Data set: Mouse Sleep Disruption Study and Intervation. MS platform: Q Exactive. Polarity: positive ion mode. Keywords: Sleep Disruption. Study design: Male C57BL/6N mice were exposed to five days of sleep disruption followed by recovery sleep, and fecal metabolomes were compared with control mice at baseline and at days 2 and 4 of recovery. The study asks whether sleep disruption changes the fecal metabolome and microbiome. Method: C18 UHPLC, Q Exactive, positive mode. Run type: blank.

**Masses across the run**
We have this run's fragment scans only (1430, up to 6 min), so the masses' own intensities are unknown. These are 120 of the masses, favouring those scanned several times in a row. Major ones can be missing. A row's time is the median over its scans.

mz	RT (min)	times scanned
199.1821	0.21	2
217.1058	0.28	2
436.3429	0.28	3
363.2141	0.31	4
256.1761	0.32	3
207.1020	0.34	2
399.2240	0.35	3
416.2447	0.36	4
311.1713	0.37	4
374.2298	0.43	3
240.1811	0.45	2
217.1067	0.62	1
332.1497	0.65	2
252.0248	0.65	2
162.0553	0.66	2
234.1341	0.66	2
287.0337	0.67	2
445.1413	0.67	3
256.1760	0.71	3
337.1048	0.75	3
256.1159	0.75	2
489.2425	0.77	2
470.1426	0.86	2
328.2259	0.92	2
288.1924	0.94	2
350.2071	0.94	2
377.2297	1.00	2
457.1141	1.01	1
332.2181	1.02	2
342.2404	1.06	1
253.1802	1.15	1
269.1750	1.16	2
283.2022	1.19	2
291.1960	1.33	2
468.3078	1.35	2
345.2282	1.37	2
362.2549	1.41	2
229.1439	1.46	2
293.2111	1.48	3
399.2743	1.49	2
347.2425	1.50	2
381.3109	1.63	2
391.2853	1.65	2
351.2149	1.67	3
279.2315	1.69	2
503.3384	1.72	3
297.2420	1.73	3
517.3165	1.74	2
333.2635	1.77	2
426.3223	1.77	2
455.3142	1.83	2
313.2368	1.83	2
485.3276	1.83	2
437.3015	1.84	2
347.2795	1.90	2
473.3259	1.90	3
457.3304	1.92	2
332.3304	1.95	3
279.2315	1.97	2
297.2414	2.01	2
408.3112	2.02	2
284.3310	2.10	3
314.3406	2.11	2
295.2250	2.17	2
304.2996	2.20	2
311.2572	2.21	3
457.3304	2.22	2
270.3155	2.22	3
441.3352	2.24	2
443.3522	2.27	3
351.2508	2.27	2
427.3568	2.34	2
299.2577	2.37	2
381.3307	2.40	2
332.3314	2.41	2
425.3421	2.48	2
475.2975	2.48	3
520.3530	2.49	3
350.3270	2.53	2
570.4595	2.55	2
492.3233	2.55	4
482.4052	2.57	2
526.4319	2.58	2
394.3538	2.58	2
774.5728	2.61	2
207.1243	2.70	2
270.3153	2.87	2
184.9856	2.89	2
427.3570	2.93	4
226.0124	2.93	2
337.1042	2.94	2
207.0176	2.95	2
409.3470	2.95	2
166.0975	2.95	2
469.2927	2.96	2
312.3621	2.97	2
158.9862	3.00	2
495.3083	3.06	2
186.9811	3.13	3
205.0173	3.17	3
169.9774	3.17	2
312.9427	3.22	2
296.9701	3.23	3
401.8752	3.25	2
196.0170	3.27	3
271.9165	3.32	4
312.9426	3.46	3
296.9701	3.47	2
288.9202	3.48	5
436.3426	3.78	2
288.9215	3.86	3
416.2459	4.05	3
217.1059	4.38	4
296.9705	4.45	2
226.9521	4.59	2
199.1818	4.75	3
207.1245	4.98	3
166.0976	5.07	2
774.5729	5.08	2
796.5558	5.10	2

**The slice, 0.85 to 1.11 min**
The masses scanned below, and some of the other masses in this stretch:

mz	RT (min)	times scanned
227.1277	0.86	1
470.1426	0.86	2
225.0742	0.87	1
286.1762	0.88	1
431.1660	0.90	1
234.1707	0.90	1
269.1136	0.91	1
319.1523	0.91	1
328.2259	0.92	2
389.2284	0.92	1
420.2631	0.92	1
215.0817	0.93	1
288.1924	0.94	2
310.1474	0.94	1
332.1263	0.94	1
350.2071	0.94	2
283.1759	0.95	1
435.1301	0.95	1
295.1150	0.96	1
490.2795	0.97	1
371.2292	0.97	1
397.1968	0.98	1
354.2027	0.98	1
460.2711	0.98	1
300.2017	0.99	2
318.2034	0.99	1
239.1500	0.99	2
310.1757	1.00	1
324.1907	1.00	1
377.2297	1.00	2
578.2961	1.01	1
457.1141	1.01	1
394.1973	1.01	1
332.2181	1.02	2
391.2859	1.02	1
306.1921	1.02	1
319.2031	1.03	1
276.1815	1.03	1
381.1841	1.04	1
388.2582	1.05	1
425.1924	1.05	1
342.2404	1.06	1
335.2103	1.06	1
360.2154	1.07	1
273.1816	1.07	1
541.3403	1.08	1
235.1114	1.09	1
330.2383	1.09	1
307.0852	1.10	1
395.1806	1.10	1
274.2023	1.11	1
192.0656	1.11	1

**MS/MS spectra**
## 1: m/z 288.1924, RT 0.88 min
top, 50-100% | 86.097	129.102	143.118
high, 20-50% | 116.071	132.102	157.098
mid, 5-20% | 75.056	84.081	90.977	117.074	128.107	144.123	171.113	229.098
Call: Likely formula C13H25N3O4 ([M+H]+, ion C13H26N3O4+).
Fragment ions: 75.056 = C2H7N2O+; 84.081 = C5H10N+; 86.097 = C5H12N+; 116.071 = C5H10NO2+; 128.107 = C7H14NO+; 129.102 = C6H13N2O+; 132.102 = C6H14NO2+; 143.118 = C7H15N2O+; 157.098 = C7H13N2O2+; 171.113 = C8H15N2O2+

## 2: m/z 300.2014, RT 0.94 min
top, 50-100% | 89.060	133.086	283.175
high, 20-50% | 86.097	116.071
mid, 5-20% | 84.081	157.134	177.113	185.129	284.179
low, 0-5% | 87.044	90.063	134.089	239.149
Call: Composition C12H30NO7+; not identified further. Class: Organooxygen compounds.
Fragment ions: 89.060 = C4H9O2+; 133.086 = C6H13O3+; 283.175 = C12H27O7+ loss of NH3

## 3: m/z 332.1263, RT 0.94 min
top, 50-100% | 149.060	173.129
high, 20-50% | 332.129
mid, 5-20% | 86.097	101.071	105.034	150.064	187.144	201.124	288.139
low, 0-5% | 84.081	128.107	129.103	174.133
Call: Fragments with one fitting formula: 101.071 C4H9N2O+, 86.097 C5H12N+.

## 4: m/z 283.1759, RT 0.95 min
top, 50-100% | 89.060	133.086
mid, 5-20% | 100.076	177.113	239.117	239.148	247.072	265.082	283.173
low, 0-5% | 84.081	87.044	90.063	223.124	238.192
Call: [M+H]+ of C12H26O7, probably Hexaethylene glycol, OCCOCCOCCOCCOCCOCCO. Class: Organooxygen compounds. A better scan would help confirm this.
Fragment ions: 89.060 = C4H9O2+; 133.086 = C6H13O3+; 177.113 = C8H17O4+; 239.148 = C10H23O6+ loss of C2H4O; 283.173 = precursor
Candidates for C12H26O7 [M+H]+, with the chance of each: Hexaethylene glycol, OCCOCCOCCOCCOCCOCCO (0.82); not listed (0.18)

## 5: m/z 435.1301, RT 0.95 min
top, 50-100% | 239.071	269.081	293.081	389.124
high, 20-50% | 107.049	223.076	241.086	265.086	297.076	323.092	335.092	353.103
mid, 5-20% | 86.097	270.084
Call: Precursor loses CH2O2 to 389.124. Candidate ion formulas, none certain: C22H19N4O6+, score 0.52. The first would be C22H18N4O6 as [M+H]+. Assuming C22H19N4O6+: assigned product ions: 389.124 C21H17N4O4+, 265.086 C17H13O3+, 241.086 C15H13O3+, 239.071 C15H11O3+, 223.076 C15H11O2+, 107.049 C7H7O+.

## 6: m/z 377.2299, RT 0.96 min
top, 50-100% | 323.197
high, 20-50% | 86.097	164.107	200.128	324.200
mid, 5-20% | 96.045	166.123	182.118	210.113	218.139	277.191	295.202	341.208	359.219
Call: Likely formula C17H32N2O7 ([M+H]+, ion C17H33N2O7+).
Fragment ions: 86.097 = C5H12N+; 96.045 = C5H6NO+; 164.107 = C10H14NO+; 166.123 = C10H16NO+; 182.118 = C10H16NO2+; 200.128 = C10H18NO3+; 218.139 = C10H20NO4+; 277.191 = C16H25N2O2+; 295.202 = C16H27N2O3+; 323.197 = C17H27N2O4+ loss of 3 H2O; 341.208 = C17H29N2O5+ loss of 2 H2O; 359.219 = C17H31N2O6+ loss of H2O

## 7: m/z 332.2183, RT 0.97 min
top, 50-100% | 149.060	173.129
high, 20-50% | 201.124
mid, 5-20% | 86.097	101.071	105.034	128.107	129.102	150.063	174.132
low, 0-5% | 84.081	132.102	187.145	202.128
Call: Ion formula probably C15H30N3O5+. A better scan would help confirm this.
Fragment ions: 86.097 = C5H12N+; 101.071 = C4H9N2O+; 105.034 = C7H5O+; 128.107 = C7H14NO+; 129.102 = C6H13N2O+; 149.060 = C9H9O2+; 173.129 = C8H17N2O2+; 187.145 = C9H19N2O2+; 201.124 = C9H17N2O3+
Candidates for C15H29N3O5 [M+H]+, with the chance of each: Ser-Ile-Ile, CCC(C)C(NC(=O)C(NC(=O)C(N)CO)C(C)CC)C(=O)O (0.10); Thr-Val-Leu, CC(C)CC(NC(=O)C(NC(=O)C(N)C(C)O)C(C)C)C(=O)O (0.07); Ser-Ile-Leu, CCC(C)C(NC(=O)C(N)CO)C(=O)NC(CC(C)C)C(=O)O (0.06); Ser-Leu-Leu, CC(C)CC(NC(=O)C(CC(C)C)NC(=O)C(N)CO)C(=O)O (0.06); Ser-Leu-Ile, CCC(C)C(NC(=O)C(CC(C)C)NC(=O)C(N)CO)C(=O)O (0.04); not listed (0.67)

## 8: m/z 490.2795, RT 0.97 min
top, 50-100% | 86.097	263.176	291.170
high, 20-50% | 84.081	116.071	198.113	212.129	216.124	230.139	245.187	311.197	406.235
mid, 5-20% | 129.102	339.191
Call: Likely formula C22H39N3O9 ([M+H]+, ion C22H40N3O9+). Class: Carboxylic acids and derivatives.
Fragment ions: 84.081 = C5H10N+; 86.097 = C5H12N+; 116.071 = C5H10NO2+; 129.102 = C6H13N2O+; 198.113 = C10H16NO3+; 212.129 = C11H18NO3+; 216.124 = C10H18NO4+; 230.139 = C11H20NO4+; 245.187 = C12H25N2O3+; 263.176 = C15H23N2O2+; 311.197 = C16H27N2O4+; 339.191 = C17H27N2O5+; 406.235 = C21H32N3O5+

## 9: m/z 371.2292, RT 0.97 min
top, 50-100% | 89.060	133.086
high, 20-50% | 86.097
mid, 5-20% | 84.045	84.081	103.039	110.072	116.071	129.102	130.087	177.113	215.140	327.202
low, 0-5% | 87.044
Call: Fragments with one fitting formula: 116.071 C5H10NO2+, 103.039 C4H7O3+, 89.060 C4H9O2+, 86.097 C5H12N+, 84.081 C5H10N+, 84.045 C4H6NO+. Commonly read as 89.060 (polyethylene glycol unit), 86.097 (leucine or isoleucine immonium), 84.081 (lysine or pipecolate immonium), though other structures fit. Candidate ion formulas, none certain: C17H31N4O5+, score 0.13.

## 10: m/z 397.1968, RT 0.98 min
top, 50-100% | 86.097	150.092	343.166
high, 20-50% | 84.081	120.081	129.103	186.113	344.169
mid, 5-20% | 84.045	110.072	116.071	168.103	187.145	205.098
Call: Likely formula C19H28N2O7 ([M+H]+, ion C19H29N2O7+).
Fragment ions: 84.045 = C4H6NO+; 84.081 = C5H10N+; 86.097 = C5H12N+; 116.071 = C5H10NO2+; 120.081 = C8H10N+; 129.103 = C6H13N2O+; 150.092 = C9H12NO+; 168.103 = C9H14NO2+; 186.113 = C9H16NO3+; 187.145 = C9H19N2O2+; 205.098 = C11H13N2O2+; 343.166 = C19H23N2O4+ loss of 3 H2O

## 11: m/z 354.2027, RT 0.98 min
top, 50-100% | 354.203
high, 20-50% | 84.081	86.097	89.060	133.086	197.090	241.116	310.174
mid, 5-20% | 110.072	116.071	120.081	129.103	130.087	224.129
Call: Ion formula probably C17H28N3O5+. The call may need more than this one scan.
Fragment ions: 84.081 = C5H10N+; 86.097 = C5H12N+; 110.072 = C5H8N3+; 116.071 = C5H10NO2+; 120.081 = C8H10N+; 129.103 = C6H13N2O+; 130.087 = C6H12NO2+; 224.129 = C12H18NO3+; 354.203 = precursor
Candidates for C17H27N3O5 [M+H]+, with the chance of each: O=C(O)CCCCCCCCCC(=O)NC(Cc1cnc[nH]1)C(=O)O (in silico) (0.11); not listed (0.89)

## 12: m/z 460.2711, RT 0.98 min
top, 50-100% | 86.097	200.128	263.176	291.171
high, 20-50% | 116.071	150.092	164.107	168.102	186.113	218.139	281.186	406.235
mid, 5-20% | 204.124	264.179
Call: Ion formula probably C26H38NO6+. The call may need more than this one scan.
Fragment ions: 86.097 = C5H12N+; 116.071 = C5H10NO2+; 150.092 = C9H12NO+; 164.107 = C10H14NO+; 168.102 = C9H14NO2+; 186.113 = C9H16NO3+; 200.128 = C10H18NO3+; 204.124 = C9H18NO4+; 218.139 = C10H20NO4+; 406.235 = C23H34O6+•
Candidates, with the chance of each: CC(=O)OC(C)C=CC(=O)NC1CC(C)C(CC=C(C)C=CC2OCCC3(CO3)C2O)OC1C as [M+H-H2O]+ (0.10); Spliceostatin E, CC(=O)OC(C)C=CC(=O)NC1CC(C)C(CC=C(C)C=CC2CC(C)=CC(=O)O2)OC1C as [M+H]+ (0.06); not listed (0.84)

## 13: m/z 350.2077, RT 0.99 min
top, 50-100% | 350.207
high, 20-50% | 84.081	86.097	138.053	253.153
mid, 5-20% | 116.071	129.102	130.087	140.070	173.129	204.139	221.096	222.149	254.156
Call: Likely formula C16H29N3O4 ([M+Na]+, ion C16H29N3NaO4+). Class: Carboxylic acids and derivatives.
Fragment ions: 84.081 = C5H10N+; 86.097 = C5H12N+; 116.071 = C5H10NO2+; 129.102 = C6H13N2O+; 130.087 = C6H12NO2+; 138.053 = C5H9NNaO2+; 140.070 = C7H10NO2+; 173.129 = C8H17N2O2+; 204.139 = C13H18NO+; 222.149 = C13H20NO2+; 253.153 = C11H22N2NaO3+ loss of C5H7NO; 350.207 = precursor

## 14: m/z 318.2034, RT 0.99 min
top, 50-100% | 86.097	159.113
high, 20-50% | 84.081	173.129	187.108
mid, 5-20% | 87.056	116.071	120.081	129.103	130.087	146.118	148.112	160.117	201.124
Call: Likely formula C14H27N3O5 ([M+H]+, ion C14H28N3O5+). Class: Carboxylic acids and derivatives.
Fragment ions: 84.081 = C5H10N+; 86.097 = C5H12N+; 87.056 = C3H7N2O+; 116.071 = C5H10NO2+; 120.081 = C8H10N+; 129.103 = C6H13N2O+; 130.087 = C6H12NO2+; 146.118 = C7H16NO2+; 148.112 = C10H14N+; 159.113 = C7H15N2O2+; 173.129 = C8H17N2O2+; 187.108 = C8H15N2O3+; 201.124 = C9H17N2O3+
Candidates for C14H27N3O5 [M+H]+, with the chance of each: Ser-Val-Ile, CCC(C)C(NC(=O)C(NC(=O)C(N)CO)C(C)C)C(=O)O (0.20); Ser-Val-Leu, CC(C)CC(NC(=O)C(NC(=O)C(N)CO)C(C)C)C(=O)O (0.15); Ser-Leu-Val, CC(C)CC(NC(=O)C(N)CO)C(=O)NC(C(=O)O)C(C)C (0.07); not listed (0.58)

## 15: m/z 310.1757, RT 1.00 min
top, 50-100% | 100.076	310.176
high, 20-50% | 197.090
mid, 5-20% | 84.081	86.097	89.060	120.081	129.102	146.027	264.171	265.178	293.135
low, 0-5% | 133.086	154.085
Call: Appears at about the same time as scan 1, and together they fit one molecule, C13H25N3O4, as [M+H]+ there and [M+Na]+ here. That would make the ion C13H25N3NaO4+.
Fragment ions: 84.081 = C5H10N+; 86.097 = C5H12N+; 89.060 = C4H9O2+; 100.076 = C5H10NO+; 120.081 = C8H10N+; 129.102 = C6H13N2O+; 133.086 = C6H13O3+; 154.085 = C6H13NNaO2+; 197.090 = C7H14N2NaO3+; 310.176 = precursor

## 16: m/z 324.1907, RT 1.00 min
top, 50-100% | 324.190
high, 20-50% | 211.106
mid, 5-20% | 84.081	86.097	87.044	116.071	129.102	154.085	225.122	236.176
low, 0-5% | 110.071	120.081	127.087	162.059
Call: Likely formula C14H27N3O4 ([M+Na]+, ion C14H27N3NaO4+).
Fragment ions: 84.081 = C5H10N+; 86.097 = C5H12N+; 87.044 = C4H7O2+; 110.071 = C5H8N3+; 116.071 = C5H10NO2+; 120.081 = C8H10N+; 127.087 = C6H11N2O+; 129.102 = C6H13N2O+; 154.085 = C6H13NNaO2+; 211.106 = C8H16N2NaO3+; 225.122 = C9H18N2NaO3+ loss of C5H9NO; 236.176 = C13H22N3O+; 324.190 = precursor

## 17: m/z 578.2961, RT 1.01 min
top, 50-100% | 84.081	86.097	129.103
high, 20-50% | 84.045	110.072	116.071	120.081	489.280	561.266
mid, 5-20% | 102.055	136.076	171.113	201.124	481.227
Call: Fragments with one fitting formula: 120.081 C8H10N+, 116.071 C5H10NO2+, 102.055 C4H8NO2+, 86.097 C5H12N+, 84.081 C5H10N+, 84.045 C4H6NO+. Commonly read as 120.081 (phenylalanine immonium), 86.097 (leucine or isoleucine immonium), 84.081 (lysine or pipecolate immonium), though other structures fit.

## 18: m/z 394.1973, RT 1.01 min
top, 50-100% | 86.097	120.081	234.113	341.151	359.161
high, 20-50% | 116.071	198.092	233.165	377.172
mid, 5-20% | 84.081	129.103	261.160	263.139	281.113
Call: Precursor loses NH3 to 377.172, H2O + NH3 to 359.161. Candidate ion formulas, none certain: C19H28N3O6+, score 0.87. Assuming C19H28N3O6+: assigned ions: 377.172 C19H25N2O6+, 359.161 C19H23N2O5+, 341.151 C19H21N2O4+, 281.113 C13H17N2O5+, 263.139 C14H19N2O3+, 261.160 C15H21N2O2+, 234.113 C13H16NO3+, 233.165 C14H21N2O+, 198.092 C13H12NO+, 129.103 C6H13N2O+, 120.081 C8H10N+, 116.071 C5H10NO2+, 86.097 C5H12N+, 84.081 C5H10N+.

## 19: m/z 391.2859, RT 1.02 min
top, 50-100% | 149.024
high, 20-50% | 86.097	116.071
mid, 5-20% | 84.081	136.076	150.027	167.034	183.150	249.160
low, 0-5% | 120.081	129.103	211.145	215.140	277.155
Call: Fragments with one fitting formula: 116.071 C5H10NO2+, 86.097 C5H12N+, 84.081 C5H10N+. Commonly read as 86.097 (leucine or isoleucine immonium), though other structures fit.

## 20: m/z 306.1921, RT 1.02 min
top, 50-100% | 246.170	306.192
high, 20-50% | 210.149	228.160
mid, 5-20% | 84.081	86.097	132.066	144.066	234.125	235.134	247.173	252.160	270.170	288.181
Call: Likely formula C14H27NO6 ([M+H]+, ion C14H28NO6+).
Fragment ions: 84.081 = C5H10N+; 86.097 = C5H12N+; 132.066 = C5H10NO3+; 144.066 = C6H10NO3+; 210.149 = C12H20NO2+; 228.160 = C12H22NO3+ loss of C2H6O3; 234.125 = C14H18O3+•; 235.134 = C14H19O3+; 246.170 = C12H24NO4+ loss of C2H4O2; 252.160 = C14H22NO3+ loss of 3 H2O; 270.170 = C14H24NO4+ loss of 2 H2O; 288.181 = C14H26NO5+ loss of H2O; 306.192 = precursor

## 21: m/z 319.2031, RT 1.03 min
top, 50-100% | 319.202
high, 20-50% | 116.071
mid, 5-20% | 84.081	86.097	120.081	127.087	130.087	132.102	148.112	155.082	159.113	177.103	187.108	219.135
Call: Fragments with one fitting formula: 148.112 C10H14N+, 120.081 C8H10N+, 116.071 C5H10NO2+, 86.097 C5H12N+, 84.081 C5H10N+. Commonly read as 120.081 (phenylalanine immonium), 86.097 (leucine or isoleucine immonium), 84.081 (lysine or pipecolate immonium), though other structures fit. Candidate ion formulas, none certain: C18H27N2O3+, score 0.10.

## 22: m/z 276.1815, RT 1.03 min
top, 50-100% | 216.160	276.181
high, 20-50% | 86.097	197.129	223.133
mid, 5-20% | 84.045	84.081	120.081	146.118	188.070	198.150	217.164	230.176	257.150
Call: Ion formula probably C13H26NO5+.
Fragment ions: 84.045 = C4H6NO+; 84.081 = C5H10N+; 86.097 = C5H12N+; 120.081 = C8H10N+; 146.118 = C7H16NO2+; 198.150 = C11H20NO2+ loss of C2H6O3; 216.160 = C11H22NO3+ loss of C2H4O2; 223.133 = C13H19O3+ loss of 2 H2O + NH3; 230.176 = C12H24NO3+ loss of CH2O2; 276.181 = precursor

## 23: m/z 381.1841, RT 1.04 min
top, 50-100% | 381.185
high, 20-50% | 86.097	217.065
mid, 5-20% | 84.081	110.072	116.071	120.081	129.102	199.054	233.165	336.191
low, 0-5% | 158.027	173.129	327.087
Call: Likely formula C15H28N2O9 ([M+H]+, ion C15H29N2O9+). A better scan would help confirm this.
Fragment ions: 84.081 = C5H10N+; 86.097 = C5H12N+; 116.071 = C5H10NO2+; 120.081 = C8H10N+; 129.102 = C6H13N2O+; 173.129 = C8H17N2O2+; 233.165 = C14H21N2O+; 381.185 = precursor

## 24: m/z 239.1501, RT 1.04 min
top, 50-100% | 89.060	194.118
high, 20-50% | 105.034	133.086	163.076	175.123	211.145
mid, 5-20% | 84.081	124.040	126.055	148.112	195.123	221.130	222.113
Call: Fragments with one fitting formula: 89.060 C4H9O2+, 84.081 C5H10N+. Commonly read as 89.060 (polyethylene glycol unit), though other structures fit.

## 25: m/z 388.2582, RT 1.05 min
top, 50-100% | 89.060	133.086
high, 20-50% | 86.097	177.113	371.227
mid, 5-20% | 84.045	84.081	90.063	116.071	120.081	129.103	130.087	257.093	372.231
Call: Fragments with one fitting formula: 120.081 C8H10N+, 116.071 C5H10NO2+, 89.060 C4H9O2+, 86.097 C5H12N+, 84.081 C5H10N+, 84.045 C4H6NO+. Commonly read as 89.060 (polyethylene glycol unit), 86.097 (leucine or isoleucine immonium), 84.081 (lysine or pipecolate immonium), though other structures fit. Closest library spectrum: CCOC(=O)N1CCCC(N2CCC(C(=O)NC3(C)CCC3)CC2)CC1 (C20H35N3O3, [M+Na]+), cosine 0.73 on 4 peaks; too weak to name it.

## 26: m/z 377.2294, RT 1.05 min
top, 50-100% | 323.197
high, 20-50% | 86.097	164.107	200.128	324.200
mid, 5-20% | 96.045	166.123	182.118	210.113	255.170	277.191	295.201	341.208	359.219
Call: Likely formula C17H32N2O7 ([M+H]+, ion C17H33N2O7+).
Fragment ions: 86.097 = C5H12N+; 96.045 = C5H6NO+; 164.107 = C10H14NO+; 166.123 = C10H16NO+; 182.118 = C10H16NO2+; 200.128 = C10H18NO3+; 255.170 = C13H23N2O3+; 277.191 = C16H25N2O2+; 295.201 = C16H27N2O3+; 323.197 = C17H27N2O4+ loss of 3 H2O; 341.208 = C17H29N2O5+ loss of 2 H2O; 359.219 = C17H31N2O6+ loss of H2O

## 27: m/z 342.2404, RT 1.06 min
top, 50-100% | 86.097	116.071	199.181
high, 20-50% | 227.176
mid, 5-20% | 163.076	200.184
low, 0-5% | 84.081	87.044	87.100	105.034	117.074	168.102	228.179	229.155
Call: Tentatively Ile-Ile-Pro, CCC(C)C(N)C(=O)NC(C(=O)N1CCCC1C(=O)O)C(C)CC or a related isomer (C17H31N3O4, [M+H]+). Class: Carboxylic acids and derivatives.
Fragment ions: 86.097 = C5H12N+; 116.071 = C5H10NO2+; 163.076 = C10H11O2+; 168.102 = C9H14NO2+; 199.181 = C11H23N2O+; 227.176 = C12H23N2O2+
Candidates for C17H31N3O4 [M+H]+, with the chance of each: Ile-Ile-Pro, CCC(C)C(N)C(=O)NC(C(=O)N1CCCC1C(=O)O)C(C)CC (0.25); Ile-Leu-Pro, CCC(C)C(N)C(=O)NC(CC(C)C)C(=O)N1CCCC1C(=O)O (0.08); Leu-Ile-Pro, CCC(C)C(NC(=O)C(N)CC(C)C)C(=O)N1CCCC1C(=O)O (0.05); Leu-Leu-Pro, CC(C)CC(N)C(=O)NC(CC(C)C)C(=O)N1CCCC1C(=O)O (0.05); not listed (0.57)

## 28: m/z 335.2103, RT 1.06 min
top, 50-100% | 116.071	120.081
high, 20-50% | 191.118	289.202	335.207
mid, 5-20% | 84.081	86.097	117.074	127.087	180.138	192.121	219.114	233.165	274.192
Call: Fragments with one fitting formula: 120.081 C8H10N+, 116.071 C5H10NO2+, 86.097 C5H12N+, 84.081 C5H10N+. Commonly read as 120.081 (phenylalanine immonium), 86.097 (leucine or isoleucine immonium), though other structures fit.

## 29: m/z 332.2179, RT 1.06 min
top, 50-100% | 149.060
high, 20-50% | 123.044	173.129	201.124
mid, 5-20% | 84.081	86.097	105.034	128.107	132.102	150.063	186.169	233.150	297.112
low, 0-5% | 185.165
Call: Ion formula probably C15H30N3O5+.
Fragment ions: 84.081 = C5H10N+; 86.097 = C5H12N+; 105.034 = C7H5O+; 123.044 = C7H7O2+; 128.107 = C7H14NO+; 132.102 = C6H14NO2+; 149.060 = C9H9O2+; 173.129 = C8H17N2O2+; 185.165 = C10H21N2O+; 201.124 = C9H17N2O3+; 233.150 = C10H21N2O4+ loss of C5H9NO
Candidates for C15H29N3O5 [M+H]+, with the chance of each: Ser-Ile-Ile, CCC(C)C(NC(=O)C(NC(=O)C(N)CO)C(C)CC)C(=O)O (0.15); Thr-Val-Leu, CC(C)CC(NC(=O)C(NC(=O)C(N)C(C)O)C(C)C)C(=O)O (0.09); Ser-Ile-Leu, CCC(C)C(NC(=O)C(N)CO)C(=O)NC(CC(C)C)C(=O)O (0.09); Ser-Leu-Leu, CC(C)CC(NC(=O)C(CC(C)C)NC(=O)C(N)CO)C(=O)O (0.08); Ser-Leu-Ile, CCC(C)C(NC(=O)C(CC(C)C)NC(=O)C(N)CO)C(=O)O (0.05); not listed (0.54)

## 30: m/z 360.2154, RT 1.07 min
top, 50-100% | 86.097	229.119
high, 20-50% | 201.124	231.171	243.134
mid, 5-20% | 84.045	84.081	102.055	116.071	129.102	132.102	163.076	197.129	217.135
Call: Ion formula probably C16H30N3O6+. A better scan would help confirm this.
Fragment ions: 84.045 = C4H6NO+; 84.081 = C5H10N+; 86.097 = C5H12N+; 102.055 = C4H8NO2+; 116.071 = C5H10NO2+; 129.102 = C6H13N2O+; 132.102 = C6H14NO2+; 163.076 = C10H11O2+; 197.129 = C10H17N2O2+; 201.124 = C9H17N2O3+; 217.135 = C13H17N2O+; 229.119 = C10H17N2O4+; 231.171 = C11H23N2O3+; 243.134 = C11H19N2O4+
Candidates for C16H29N3O6 [M+H]+, with the chance of each: Ile-Ile-Asp, CCC(C)C(N)C(=O)NC(C(=O)NC(CC(=O)O)C(=O)O)C(C)CC (0.05); Ile-Leu-Asp, CCC(C)C(N)C(=O)NC(CC(C)C)C(=O)NC(CC(=O)O)C(=O)O (0.04); Leu-Ile-Asp, CCC(C)C(NC(=O)C(N)CC(C)C)C(=O)NC(CC(=O)O)C(=O)O (0.04); Leu-Leu-Asp, CC(C)CC(N)C(=O)NC(CC(C)C)C(=O)NC(CC(=O)O)C(=O)O (0.03); not listed (0.84)

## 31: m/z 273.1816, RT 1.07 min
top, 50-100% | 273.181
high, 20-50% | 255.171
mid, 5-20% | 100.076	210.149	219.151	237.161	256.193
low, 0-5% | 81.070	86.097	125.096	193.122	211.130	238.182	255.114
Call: Precursor loses H2O to 255.171, 2 H2O to 237.161, 3 H2O to 219.151. Fragments with one fitting formula: 86.097 C5H12N+, 81.070 C6H9+.

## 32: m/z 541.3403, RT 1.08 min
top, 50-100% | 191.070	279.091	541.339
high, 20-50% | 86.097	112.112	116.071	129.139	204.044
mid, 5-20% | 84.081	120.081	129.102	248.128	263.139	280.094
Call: Ion formula probably C30H45N4O5+. A better scan would help confirm this.
Fragment ions: 84.081 = C5H10N+; 86.097 = C5H12N+; 112.112 = C7H14N+; 116.071 = C5H10NO2+; 120.081 = C8H10N+; 129.102 = C6H13N2O+; 129.139 = C7H17N2+; 191.070 = C11H11O3+; 248.128 = C14H18NO3+; 263.139 = C14H19N2O3+; 279.091 = C20H11N2+; 541.339 = precursor

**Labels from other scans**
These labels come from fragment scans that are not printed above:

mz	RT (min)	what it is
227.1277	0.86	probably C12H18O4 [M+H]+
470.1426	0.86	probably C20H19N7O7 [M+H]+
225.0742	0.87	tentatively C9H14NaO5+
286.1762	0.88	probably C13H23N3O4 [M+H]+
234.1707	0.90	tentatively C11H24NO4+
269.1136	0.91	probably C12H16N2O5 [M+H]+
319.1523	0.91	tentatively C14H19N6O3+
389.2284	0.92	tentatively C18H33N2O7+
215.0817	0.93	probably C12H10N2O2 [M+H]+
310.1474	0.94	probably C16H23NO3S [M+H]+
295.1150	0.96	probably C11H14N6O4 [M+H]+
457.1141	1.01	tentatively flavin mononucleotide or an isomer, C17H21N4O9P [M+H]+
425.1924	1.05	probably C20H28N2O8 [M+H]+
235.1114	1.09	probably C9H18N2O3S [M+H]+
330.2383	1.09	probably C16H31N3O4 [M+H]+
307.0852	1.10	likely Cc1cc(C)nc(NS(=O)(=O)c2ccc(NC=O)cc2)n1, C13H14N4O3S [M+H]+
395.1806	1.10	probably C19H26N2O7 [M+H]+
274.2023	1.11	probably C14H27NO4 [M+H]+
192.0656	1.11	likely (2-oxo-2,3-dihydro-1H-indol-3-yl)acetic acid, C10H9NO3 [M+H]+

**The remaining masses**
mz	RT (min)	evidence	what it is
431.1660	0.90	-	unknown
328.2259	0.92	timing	probably [M+H]+ of the molecule that gives 350.2071 (C16H29N3O4)
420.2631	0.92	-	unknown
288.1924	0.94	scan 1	probably C13H25N3O4 [M+H]+
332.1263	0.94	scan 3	unknown
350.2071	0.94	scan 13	probably C16H29N3O4 [M+Na]+
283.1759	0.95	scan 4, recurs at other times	likely Hexaethylene glycol, C12H26O7 [M+H]+, usually a lab contaminant (perhaps background, or a peak's tail)
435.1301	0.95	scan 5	unknown
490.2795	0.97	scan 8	probably C22H39N3O9 [M+H]+
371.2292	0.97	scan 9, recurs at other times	unknown (perhaps background, or a peak's tail)
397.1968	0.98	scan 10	probably C19H28N2O7 [M+H]+
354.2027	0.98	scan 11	tentatively C17H28N3O5+
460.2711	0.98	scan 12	tentatively C26H38NO6+
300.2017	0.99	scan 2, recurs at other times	C12H30NO7+ (perhaps background, or a peak's tail)
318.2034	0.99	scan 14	probably C14H27N3O5 [M+H]+
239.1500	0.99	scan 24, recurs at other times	unknown (perhaps background, or a peak's tail)
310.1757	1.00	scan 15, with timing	probably [M+Na]+ of the molecule that gives 288.1924 (C13H25N3O4)
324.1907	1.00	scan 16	probably C14H27N3O4 [M+Na]+
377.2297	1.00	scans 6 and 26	probably C17H32N2O7 [M+H]+
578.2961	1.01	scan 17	unknown
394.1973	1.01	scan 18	unknown
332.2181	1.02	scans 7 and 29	tentatively C15H30N3O5+
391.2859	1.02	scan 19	unknown
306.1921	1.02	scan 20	probably C14H27NO6 [M+H]+
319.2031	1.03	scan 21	unknown
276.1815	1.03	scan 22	tentatively C13H26NO5+
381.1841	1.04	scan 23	probably C15H28N2O9 [M+H]+
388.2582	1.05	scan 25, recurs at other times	unknown (perhaps background, or a peak's tail)
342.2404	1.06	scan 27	tentatively Ile-Ile-Pro or an isomer, C17H31N3O4 [M+H]+
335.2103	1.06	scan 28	unknown
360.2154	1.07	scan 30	tentatively C16H30N3O6+
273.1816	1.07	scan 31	unknown
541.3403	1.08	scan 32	tentatively C30H45N4O5+

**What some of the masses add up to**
- At 0.94 min, 2 masses probably come from one molecule, C13H25N3O4: 288.1924 [M+H]+ and 310.1757 [M+Na]+.
- At 0.94 min, 2 masses probably come from one molecule, C16H29N3O4: 350.2071 [M+Na]+ and 328.2259 [M+H]+.